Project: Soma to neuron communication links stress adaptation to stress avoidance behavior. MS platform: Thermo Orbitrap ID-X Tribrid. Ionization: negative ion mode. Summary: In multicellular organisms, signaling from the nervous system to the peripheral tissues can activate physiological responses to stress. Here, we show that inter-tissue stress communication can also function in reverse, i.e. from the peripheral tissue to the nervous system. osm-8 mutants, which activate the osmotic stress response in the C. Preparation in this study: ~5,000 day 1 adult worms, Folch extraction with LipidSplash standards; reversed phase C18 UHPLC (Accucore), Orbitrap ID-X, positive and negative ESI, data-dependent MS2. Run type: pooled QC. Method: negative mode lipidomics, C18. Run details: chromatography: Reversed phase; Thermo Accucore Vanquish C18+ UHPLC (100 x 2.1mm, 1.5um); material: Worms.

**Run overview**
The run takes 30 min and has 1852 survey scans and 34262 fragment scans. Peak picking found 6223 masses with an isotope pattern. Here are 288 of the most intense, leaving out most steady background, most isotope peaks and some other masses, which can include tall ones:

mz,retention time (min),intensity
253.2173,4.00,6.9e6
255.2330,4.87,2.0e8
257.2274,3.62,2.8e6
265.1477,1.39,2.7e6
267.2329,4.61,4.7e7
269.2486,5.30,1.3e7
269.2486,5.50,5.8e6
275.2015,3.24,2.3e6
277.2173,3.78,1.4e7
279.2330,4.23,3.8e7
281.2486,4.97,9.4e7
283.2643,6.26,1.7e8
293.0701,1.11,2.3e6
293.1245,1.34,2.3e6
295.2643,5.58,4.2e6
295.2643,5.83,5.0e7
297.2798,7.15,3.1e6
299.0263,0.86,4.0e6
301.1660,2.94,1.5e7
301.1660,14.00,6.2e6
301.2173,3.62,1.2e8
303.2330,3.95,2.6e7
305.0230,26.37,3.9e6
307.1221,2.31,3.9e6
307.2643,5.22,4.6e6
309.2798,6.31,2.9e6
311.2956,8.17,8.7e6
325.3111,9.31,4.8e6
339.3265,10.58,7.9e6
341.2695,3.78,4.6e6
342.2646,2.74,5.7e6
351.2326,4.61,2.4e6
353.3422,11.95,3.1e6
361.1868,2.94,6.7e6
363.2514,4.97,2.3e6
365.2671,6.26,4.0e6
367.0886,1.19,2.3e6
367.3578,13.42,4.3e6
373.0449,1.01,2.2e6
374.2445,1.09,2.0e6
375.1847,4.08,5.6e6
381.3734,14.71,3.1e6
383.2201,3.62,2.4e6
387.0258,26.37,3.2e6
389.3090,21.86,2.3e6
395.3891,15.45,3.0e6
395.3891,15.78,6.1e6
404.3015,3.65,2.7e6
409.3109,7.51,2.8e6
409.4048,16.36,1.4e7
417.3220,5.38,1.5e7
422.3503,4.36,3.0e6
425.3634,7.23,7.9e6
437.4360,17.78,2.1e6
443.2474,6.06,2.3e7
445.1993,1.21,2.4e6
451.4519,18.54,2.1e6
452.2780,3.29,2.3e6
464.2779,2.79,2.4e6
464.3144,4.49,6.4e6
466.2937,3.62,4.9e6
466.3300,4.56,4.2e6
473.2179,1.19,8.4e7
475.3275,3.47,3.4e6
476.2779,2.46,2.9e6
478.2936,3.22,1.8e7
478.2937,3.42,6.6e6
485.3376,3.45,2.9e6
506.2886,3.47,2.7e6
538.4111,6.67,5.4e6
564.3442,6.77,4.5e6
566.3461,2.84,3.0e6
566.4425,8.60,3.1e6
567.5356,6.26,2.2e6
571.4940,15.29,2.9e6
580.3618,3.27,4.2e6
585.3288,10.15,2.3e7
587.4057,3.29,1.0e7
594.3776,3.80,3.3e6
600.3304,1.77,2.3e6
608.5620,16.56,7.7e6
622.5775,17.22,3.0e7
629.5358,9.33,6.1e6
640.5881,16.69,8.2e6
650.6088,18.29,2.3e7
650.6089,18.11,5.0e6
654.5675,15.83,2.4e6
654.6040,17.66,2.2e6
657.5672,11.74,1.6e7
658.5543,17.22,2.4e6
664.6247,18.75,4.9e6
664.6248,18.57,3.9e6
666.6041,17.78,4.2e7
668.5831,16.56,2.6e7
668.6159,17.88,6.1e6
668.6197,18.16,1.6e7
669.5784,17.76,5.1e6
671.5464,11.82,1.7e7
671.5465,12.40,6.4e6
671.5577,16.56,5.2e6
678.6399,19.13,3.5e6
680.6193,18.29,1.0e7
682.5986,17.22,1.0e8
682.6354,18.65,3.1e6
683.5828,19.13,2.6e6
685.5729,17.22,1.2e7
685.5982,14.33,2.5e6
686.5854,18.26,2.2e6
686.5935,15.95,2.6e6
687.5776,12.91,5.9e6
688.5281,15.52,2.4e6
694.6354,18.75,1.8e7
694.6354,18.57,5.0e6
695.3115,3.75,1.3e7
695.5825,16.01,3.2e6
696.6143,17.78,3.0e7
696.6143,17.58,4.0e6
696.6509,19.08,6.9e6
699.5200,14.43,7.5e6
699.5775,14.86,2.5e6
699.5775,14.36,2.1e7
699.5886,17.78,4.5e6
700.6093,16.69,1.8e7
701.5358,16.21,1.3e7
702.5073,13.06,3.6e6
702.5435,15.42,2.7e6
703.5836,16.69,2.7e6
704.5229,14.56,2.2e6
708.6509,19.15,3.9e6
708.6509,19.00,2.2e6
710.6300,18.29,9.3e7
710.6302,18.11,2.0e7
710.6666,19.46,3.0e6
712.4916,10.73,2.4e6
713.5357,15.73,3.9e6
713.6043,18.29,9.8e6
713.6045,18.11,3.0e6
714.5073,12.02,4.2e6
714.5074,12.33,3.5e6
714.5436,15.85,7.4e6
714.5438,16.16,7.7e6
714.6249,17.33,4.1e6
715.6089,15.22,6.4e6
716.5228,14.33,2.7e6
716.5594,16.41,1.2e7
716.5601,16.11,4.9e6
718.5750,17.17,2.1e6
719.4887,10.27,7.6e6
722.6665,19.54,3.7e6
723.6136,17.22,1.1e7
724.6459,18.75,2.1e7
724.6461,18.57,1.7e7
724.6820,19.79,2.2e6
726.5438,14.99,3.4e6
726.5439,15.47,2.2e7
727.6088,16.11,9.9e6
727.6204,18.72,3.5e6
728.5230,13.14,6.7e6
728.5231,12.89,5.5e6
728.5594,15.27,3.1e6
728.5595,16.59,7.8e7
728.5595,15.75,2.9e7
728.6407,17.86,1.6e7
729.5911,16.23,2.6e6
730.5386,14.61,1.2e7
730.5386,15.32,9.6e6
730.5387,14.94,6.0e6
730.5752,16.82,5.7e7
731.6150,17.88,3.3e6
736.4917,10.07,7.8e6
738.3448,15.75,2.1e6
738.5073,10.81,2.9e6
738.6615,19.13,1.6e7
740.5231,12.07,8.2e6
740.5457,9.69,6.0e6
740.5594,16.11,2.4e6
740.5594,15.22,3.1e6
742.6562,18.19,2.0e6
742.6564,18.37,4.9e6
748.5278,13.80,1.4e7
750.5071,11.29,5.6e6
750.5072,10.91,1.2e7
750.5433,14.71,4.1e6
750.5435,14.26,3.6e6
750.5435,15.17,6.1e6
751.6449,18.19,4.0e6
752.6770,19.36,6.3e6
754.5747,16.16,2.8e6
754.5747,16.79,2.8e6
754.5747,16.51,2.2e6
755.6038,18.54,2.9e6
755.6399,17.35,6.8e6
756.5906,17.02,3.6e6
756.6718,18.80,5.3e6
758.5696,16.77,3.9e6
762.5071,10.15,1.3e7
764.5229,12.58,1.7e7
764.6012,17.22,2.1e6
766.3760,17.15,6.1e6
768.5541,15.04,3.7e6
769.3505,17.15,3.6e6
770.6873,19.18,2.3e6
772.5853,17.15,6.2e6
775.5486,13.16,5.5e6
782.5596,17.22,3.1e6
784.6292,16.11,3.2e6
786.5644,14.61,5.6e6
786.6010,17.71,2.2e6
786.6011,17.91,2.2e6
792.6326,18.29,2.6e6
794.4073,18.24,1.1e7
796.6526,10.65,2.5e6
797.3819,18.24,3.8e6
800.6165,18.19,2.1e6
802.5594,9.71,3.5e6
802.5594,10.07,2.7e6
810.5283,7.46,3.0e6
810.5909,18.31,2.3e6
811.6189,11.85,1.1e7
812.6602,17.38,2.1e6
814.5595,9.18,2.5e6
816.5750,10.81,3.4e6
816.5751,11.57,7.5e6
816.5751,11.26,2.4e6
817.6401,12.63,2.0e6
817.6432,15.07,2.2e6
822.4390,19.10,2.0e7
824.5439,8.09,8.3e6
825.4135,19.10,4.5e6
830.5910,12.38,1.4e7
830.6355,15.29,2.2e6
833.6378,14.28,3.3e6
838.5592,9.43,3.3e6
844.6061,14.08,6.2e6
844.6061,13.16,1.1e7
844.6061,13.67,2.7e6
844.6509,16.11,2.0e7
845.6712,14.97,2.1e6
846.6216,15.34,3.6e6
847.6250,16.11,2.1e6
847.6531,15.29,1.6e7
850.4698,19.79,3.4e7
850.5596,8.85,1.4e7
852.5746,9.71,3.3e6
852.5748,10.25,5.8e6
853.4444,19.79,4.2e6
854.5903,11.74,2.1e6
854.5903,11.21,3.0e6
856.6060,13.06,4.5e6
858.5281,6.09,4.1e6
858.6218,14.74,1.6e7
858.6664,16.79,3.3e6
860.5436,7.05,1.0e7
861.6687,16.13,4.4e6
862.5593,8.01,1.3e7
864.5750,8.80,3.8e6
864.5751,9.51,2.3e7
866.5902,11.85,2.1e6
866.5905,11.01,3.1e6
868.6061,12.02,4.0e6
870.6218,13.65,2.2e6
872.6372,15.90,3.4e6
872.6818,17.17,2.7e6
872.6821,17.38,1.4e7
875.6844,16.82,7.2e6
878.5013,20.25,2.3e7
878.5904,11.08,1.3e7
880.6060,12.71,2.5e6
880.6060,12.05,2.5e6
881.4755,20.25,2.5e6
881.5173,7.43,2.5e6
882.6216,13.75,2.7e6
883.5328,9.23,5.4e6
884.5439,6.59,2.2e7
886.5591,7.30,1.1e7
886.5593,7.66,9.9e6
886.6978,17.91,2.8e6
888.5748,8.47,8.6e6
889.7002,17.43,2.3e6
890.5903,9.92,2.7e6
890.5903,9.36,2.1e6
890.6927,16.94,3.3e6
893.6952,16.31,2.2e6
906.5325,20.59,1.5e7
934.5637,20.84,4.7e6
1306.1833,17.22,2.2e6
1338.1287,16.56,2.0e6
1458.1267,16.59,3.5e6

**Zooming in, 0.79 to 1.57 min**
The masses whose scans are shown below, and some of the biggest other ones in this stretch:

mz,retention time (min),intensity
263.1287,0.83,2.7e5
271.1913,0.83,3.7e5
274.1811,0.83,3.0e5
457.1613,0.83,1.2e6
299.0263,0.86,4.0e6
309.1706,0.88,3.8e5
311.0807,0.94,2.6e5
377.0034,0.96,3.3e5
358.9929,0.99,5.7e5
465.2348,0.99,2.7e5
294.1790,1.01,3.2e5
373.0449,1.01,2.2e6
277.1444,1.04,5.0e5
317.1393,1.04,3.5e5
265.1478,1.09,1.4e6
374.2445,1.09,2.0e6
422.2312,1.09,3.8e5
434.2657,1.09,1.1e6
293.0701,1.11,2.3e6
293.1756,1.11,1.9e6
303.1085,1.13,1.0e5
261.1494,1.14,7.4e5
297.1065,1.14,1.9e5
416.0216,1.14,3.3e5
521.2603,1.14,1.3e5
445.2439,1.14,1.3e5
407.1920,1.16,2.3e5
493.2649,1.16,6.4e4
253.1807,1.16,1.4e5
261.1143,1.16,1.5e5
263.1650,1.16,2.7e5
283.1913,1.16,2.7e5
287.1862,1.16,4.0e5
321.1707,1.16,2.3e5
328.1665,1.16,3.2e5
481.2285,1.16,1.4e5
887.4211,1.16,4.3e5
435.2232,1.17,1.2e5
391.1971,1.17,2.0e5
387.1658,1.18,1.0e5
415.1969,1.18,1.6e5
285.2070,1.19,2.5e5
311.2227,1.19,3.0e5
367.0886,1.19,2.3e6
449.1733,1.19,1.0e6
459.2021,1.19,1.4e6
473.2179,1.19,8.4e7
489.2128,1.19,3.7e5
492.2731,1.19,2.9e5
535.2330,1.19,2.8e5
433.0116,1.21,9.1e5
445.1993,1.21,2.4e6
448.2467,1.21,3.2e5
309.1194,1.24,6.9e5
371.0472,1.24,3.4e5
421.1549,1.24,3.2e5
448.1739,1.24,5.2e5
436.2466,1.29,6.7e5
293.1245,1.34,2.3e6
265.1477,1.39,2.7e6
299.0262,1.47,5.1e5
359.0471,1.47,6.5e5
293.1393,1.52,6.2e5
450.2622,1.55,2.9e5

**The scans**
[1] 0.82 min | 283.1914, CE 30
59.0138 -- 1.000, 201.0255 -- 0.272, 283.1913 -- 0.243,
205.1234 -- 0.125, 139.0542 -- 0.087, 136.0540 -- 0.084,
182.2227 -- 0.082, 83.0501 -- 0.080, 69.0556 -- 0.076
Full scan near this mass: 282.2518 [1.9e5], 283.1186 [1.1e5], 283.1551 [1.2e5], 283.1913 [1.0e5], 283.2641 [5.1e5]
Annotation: Composition C16H27O4-; not identified further. A better scan would help confirm this. The spectrum may be mixed.
Annotated peaks: 59.0138 = C2H3O2- | 83.0501 = C5H7O- | 205.1234 = C13H17O2- | 283.1913 = precursor

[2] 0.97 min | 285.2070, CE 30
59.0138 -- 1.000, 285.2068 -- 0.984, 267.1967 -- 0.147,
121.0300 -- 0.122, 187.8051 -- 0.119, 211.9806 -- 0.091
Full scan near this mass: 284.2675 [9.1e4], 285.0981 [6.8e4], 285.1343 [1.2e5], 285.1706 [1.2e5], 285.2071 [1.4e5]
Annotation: Composition C16H29O4-; not identified further.
Annotated peaks: 59.0138 = C2H3O2- | 121.0300 = C7H5O2- | 267.1967 = C16H27O3- | 285.2068 = precursor

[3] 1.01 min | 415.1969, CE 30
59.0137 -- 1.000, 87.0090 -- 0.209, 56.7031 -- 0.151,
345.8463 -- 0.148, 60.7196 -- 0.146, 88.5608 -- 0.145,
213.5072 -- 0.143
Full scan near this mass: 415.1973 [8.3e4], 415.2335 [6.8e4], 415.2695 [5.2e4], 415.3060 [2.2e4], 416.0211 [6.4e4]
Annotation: Composition C20H31O9-; not identified further. The spectrum may be mixed.
Annotated peaks: 59.0137 = C2H3O2- | 87.0090 = C3H3O3-

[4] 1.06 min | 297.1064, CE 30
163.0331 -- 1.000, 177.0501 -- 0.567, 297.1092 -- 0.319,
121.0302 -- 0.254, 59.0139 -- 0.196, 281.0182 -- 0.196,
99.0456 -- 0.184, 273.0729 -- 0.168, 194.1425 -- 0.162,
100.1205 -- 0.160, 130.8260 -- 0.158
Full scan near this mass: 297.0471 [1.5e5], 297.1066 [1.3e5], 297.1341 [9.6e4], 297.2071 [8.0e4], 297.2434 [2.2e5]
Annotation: No confident match or formula. The spectrum may be mixed.

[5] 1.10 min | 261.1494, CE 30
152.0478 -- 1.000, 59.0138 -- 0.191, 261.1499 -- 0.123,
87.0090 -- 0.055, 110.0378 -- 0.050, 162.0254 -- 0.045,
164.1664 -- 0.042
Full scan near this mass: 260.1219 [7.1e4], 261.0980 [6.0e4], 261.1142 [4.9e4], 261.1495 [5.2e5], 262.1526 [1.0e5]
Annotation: Composition C16H21O3-; not identified further.
Annotated peaks: 59.0138 = C2H3O2- | 87.0090 = C3H3O3- | 152.0478 = C8H8O3-• | 261.1499 = precursor

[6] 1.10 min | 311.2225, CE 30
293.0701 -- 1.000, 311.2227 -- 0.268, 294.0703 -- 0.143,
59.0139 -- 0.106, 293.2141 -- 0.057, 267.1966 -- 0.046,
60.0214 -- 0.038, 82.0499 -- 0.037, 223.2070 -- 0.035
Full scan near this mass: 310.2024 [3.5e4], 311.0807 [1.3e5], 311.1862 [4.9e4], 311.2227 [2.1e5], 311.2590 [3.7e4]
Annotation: Composition C18H31O4-; not identified further. A better scan would help confirm this. Much of the strong signal is not assigned to this ion. The spectrum may be mixed.

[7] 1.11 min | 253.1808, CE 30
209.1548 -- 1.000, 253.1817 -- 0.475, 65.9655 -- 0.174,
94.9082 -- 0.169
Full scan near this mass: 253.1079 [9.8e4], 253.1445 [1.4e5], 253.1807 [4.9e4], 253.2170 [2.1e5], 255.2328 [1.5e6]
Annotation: C15H25O3-; most likely C15H26O3 as [M-H]-. No structure assigned. The spectrum may be mixed.
Annotated peaks: 209.1548 = C13H21O2- | 253.1817 = precursor
Structure candidates for C15H26O3 [M-H]-, most likely first: Gloeosteretriol, CC1C(O)CC2(O)CC3(O)CC(C)(C)CC3C12C: 0.17 | none of these: 0.83

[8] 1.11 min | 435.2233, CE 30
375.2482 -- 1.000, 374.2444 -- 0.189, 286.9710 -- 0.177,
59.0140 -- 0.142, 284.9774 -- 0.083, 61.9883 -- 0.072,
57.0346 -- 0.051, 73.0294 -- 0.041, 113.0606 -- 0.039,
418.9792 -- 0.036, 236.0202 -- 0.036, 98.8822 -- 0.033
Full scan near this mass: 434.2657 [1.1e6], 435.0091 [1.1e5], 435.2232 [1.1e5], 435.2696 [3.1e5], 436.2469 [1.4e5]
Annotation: Tentative composition C20H35O10-. Another ion of the same compound would help confirm this. Much of the strong signal is not assigned to this ion. The spectrum may be mixed.

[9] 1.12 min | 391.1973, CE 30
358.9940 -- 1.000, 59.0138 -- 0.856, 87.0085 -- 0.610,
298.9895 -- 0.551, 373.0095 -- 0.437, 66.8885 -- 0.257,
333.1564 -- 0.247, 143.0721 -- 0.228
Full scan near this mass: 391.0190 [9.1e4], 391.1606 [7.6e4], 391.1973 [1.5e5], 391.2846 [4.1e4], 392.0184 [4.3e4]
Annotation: Tentative composition C18H31O9-. A better scan would help confirm this. The spectrum may be mixed.

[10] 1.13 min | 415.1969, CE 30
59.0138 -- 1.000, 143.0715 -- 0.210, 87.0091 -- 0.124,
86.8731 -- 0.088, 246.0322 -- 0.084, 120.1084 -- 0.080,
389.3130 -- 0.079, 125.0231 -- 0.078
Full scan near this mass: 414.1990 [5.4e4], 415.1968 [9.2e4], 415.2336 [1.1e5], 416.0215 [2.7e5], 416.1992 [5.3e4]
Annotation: Unassigned. The spectrum may be mixed.

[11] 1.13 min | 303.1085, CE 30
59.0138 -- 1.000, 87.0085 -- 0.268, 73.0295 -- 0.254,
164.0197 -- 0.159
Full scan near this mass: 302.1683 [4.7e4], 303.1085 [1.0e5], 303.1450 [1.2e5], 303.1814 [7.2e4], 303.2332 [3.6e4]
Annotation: Tentative composition C13H19O8-. A better scan would help confirm this. The spectrum may be mixed.
Annotated peaks: 59.0138 = C2H3O2- | 73.0295 = C3H5O2- | 87.0085 = C3H3O3-

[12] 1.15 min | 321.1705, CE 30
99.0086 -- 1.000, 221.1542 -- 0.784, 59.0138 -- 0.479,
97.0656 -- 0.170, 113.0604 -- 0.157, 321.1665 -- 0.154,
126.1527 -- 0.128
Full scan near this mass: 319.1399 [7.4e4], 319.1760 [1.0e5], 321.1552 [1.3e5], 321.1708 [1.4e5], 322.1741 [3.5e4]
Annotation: Composition C18H25O5-; not identified further.
Annotated peaks: 59.0138 = C2H3O2- | 97.0656 = C6H9O- | 99.0086 = C4H3O3- | 113.0604 = C6H9O2- | 221.1542 = C14H21O2-

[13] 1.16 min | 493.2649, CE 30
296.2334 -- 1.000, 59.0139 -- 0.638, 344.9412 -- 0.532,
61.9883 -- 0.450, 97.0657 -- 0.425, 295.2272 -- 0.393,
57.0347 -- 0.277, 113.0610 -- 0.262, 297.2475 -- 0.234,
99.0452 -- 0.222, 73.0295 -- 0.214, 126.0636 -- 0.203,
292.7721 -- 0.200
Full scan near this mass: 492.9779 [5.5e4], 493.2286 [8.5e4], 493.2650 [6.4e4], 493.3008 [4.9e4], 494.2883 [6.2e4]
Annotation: No confident match or formula. The spectrum may be mixed.

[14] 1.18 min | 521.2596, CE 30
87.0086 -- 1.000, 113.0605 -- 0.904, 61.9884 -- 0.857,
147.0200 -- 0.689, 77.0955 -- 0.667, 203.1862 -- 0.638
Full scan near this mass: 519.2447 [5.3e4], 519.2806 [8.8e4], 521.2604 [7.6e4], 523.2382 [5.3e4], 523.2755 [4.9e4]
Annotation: Tentative composition C24H41O12-. Another ion of the same compound would help confirm this. Much of the strong signal is not assigned to this ion.

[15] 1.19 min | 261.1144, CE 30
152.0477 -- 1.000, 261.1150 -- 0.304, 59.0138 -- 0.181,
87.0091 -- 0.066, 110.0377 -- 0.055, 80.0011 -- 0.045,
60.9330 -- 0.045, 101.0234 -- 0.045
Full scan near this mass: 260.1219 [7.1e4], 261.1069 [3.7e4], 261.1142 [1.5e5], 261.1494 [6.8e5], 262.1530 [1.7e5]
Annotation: Unknown. The spectrum may be mixed.

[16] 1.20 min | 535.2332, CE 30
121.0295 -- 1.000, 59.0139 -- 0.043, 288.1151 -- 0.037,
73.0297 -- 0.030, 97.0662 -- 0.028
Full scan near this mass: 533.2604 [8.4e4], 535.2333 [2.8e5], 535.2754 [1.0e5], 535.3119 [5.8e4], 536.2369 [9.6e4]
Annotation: Formula C31H36O8 ([M-H]-), rings plus double bonds: 14. No structure assigned.
Annotated peaks: 59.0139 = C2H3O2- | 121.0295 = C7H5O2-

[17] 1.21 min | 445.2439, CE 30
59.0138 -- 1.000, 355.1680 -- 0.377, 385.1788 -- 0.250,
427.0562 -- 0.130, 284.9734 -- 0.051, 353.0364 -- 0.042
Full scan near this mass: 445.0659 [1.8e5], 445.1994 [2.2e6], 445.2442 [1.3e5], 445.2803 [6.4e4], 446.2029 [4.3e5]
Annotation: Composition C22H37O9-; not identified further. Another ion of the same compound would help confirm this.
Annotated peaks: 59.0138 = C2H3O2-

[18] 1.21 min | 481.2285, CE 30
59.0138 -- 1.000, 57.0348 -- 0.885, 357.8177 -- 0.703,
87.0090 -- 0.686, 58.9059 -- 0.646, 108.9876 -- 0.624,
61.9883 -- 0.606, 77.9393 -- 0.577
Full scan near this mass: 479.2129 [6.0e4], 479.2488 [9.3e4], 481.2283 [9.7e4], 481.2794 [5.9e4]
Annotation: Tentative composition C21H37O12-. Another ion of the same compound would help confirm this.

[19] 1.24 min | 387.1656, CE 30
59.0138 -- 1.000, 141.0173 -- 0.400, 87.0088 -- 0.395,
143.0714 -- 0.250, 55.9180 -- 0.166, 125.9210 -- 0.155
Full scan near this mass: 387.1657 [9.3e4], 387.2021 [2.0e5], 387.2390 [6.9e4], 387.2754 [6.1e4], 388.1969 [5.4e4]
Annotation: Tentative composition C18H27O9-. The spectrum may be mixed.
Annotated peaks: 59.0138 = C2H3O2- | 87.0088 = C3H3O3- | 143.0714 = C7H11O3-

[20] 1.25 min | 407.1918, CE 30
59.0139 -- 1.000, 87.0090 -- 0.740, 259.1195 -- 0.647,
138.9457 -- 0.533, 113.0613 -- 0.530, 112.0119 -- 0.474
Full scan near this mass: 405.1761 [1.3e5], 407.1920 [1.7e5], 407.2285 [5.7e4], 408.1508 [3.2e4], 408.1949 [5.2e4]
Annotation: Composition C18H31O10-; not identified further. A better scan would help confirm this.
Annotated peaks: 59.0139 = C2H3O2- | 87.0090 = C3H3O3- | 113.0613 = C6H9O2- | 259.1195 = C12H19O6-

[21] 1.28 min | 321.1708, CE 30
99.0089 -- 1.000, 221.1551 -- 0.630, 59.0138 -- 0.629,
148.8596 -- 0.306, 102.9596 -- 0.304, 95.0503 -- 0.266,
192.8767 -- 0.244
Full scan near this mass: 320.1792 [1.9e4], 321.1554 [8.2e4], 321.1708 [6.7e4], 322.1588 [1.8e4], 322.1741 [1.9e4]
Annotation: Composition C18H25O5-; not identified further.
Annotated peaks: 59.0138 = C2H3O2- | 95.0503 = C6H7O- | 99.0089 = C4H3O3- | 221.1551 = C14H21O2-

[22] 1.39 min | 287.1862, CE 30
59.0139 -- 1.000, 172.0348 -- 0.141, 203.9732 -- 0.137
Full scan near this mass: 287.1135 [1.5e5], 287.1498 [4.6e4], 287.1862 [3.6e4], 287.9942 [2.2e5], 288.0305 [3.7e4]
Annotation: C15H27O5-; most likely C15H28O5 as [M-H]-. No structure assigned. The spectrum may be mixed.
Annotated peaks: 59.0139 = C2H3O2-

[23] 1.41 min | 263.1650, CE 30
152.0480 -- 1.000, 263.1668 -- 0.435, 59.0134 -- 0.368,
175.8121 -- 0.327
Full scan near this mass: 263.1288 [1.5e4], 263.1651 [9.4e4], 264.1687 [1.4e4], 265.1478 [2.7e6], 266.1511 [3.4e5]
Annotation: Composition C16H23O3-; not identified further.
Annotated peaks: 59.0134 = C2H3O2- | 152.0480 = C8H8O3-• | 263.1668 = precursor

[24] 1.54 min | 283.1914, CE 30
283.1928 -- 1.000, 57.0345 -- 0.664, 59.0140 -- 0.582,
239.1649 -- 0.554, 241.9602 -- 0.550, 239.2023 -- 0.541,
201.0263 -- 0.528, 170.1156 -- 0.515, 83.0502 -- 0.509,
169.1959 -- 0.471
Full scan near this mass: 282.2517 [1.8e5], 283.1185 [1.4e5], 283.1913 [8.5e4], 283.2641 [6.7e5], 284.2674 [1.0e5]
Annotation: Tentative composition C16H27O4-. The spectrum may be mixed.
Annotated peaks: 57.0345 = C3H5O- | 59.0140 = C2H3O2- | 83.0502 = C5H7O- | 169.1959 = C12H25- | 239.1649 = C14H23O3- | 239.2023 = C15H27O2- | 283.1928 = precursor

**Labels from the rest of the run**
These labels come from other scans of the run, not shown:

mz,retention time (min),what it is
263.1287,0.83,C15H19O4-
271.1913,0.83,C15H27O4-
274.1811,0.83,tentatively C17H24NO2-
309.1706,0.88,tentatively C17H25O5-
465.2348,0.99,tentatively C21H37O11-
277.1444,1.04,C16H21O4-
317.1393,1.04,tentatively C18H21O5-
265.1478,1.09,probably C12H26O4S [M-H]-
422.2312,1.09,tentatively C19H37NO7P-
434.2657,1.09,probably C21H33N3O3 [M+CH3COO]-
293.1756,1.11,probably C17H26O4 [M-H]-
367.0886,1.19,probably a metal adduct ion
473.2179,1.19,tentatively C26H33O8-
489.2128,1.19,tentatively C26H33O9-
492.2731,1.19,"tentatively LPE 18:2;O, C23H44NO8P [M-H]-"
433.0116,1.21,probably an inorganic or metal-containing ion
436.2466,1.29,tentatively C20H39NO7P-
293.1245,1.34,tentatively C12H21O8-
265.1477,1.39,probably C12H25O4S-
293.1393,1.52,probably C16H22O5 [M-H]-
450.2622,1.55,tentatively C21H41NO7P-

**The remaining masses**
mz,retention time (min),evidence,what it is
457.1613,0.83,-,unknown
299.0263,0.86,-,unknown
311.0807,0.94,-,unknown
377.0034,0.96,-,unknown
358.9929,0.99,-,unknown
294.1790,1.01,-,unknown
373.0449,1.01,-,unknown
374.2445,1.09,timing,probably [M-H]- of the molecule that gives 434.2657 (C21H33N3O3)
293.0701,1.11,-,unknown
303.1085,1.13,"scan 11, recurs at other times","tentatively C13H19O8- (the spectrum may be mixed) (perhaps background, or a peak's tail)"
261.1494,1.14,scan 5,C16H21O3-
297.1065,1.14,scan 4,unknown
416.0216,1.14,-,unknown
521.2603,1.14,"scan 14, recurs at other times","tentatively C24H41O12- (the spectrum may be mixed) (perhaps background, or a peak's tail)"
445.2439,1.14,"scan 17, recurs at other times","probably C22H37O9- (perhaps background, or a peak's tail)"
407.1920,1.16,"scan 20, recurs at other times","probably C18H31O10- (perhaps background, or a peak's tail)"
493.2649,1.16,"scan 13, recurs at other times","unknown (perhaps background, or a peak's tail)"
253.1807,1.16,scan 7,probably C15H26O3 [M-H]- (the spectrum may be mixed)
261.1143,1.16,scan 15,unknown
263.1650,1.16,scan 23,C16H23O3-
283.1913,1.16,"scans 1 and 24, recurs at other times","probably C16H27O4- (the spectrum may be mixed) (perhaps background, or a peak's tail)"
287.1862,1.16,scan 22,probably C15H28O5 [M-H]- (the spectrum may be mixed)
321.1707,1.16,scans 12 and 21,C18H25O5-
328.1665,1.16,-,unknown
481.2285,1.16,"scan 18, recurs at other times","tentatively C21H37O12- (perhaps background, or a peak's tail)"
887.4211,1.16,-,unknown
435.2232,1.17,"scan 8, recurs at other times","tentatively C20H35O10- (the spectrum may be mixed) (perhaps background, or a peak's tail)"
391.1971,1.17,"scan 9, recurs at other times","tentatively C18H31O9- (the spectrum may be mixed) (perhaps background, or a peak's tail)"
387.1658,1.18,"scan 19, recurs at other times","tentatively C18H27O9- (the spectrum may be mixed) (perhaps background, or a peak's tail)"
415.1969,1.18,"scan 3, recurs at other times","C20H31O9- (the spectrum may be mixed) (perhaps background, or a peak's tail)"
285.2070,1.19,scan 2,C16H29O4-
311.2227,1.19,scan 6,probably C18H31O4- (the spectrum may be mixed)
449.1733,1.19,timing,probably [M+Cl]- of the molecule that gives 473.2179 (tentatively C24H30O6)
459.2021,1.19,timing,probably [M+HCOO]- of the molecule that gives 473.2179 (tentatively C24H30O6)
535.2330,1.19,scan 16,probably C31H36O8 [M-H]-
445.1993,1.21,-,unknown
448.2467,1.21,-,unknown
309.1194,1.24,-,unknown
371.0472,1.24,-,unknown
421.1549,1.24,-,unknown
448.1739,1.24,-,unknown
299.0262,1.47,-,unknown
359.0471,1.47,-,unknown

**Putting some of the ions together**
- At 1.09 min, 2 masses probably come from one molecule, C21H33N3O3: 434.2657 [M+CH3COO]- and 374.2445 [M-H]-.
- At 1.19 min, 3 masses probably come from one molecule, C24H30O6: 473.2179 [M+CH3COO]-, 459.2021 [M+HCOO]- and 449.1733 [M+Cl]-.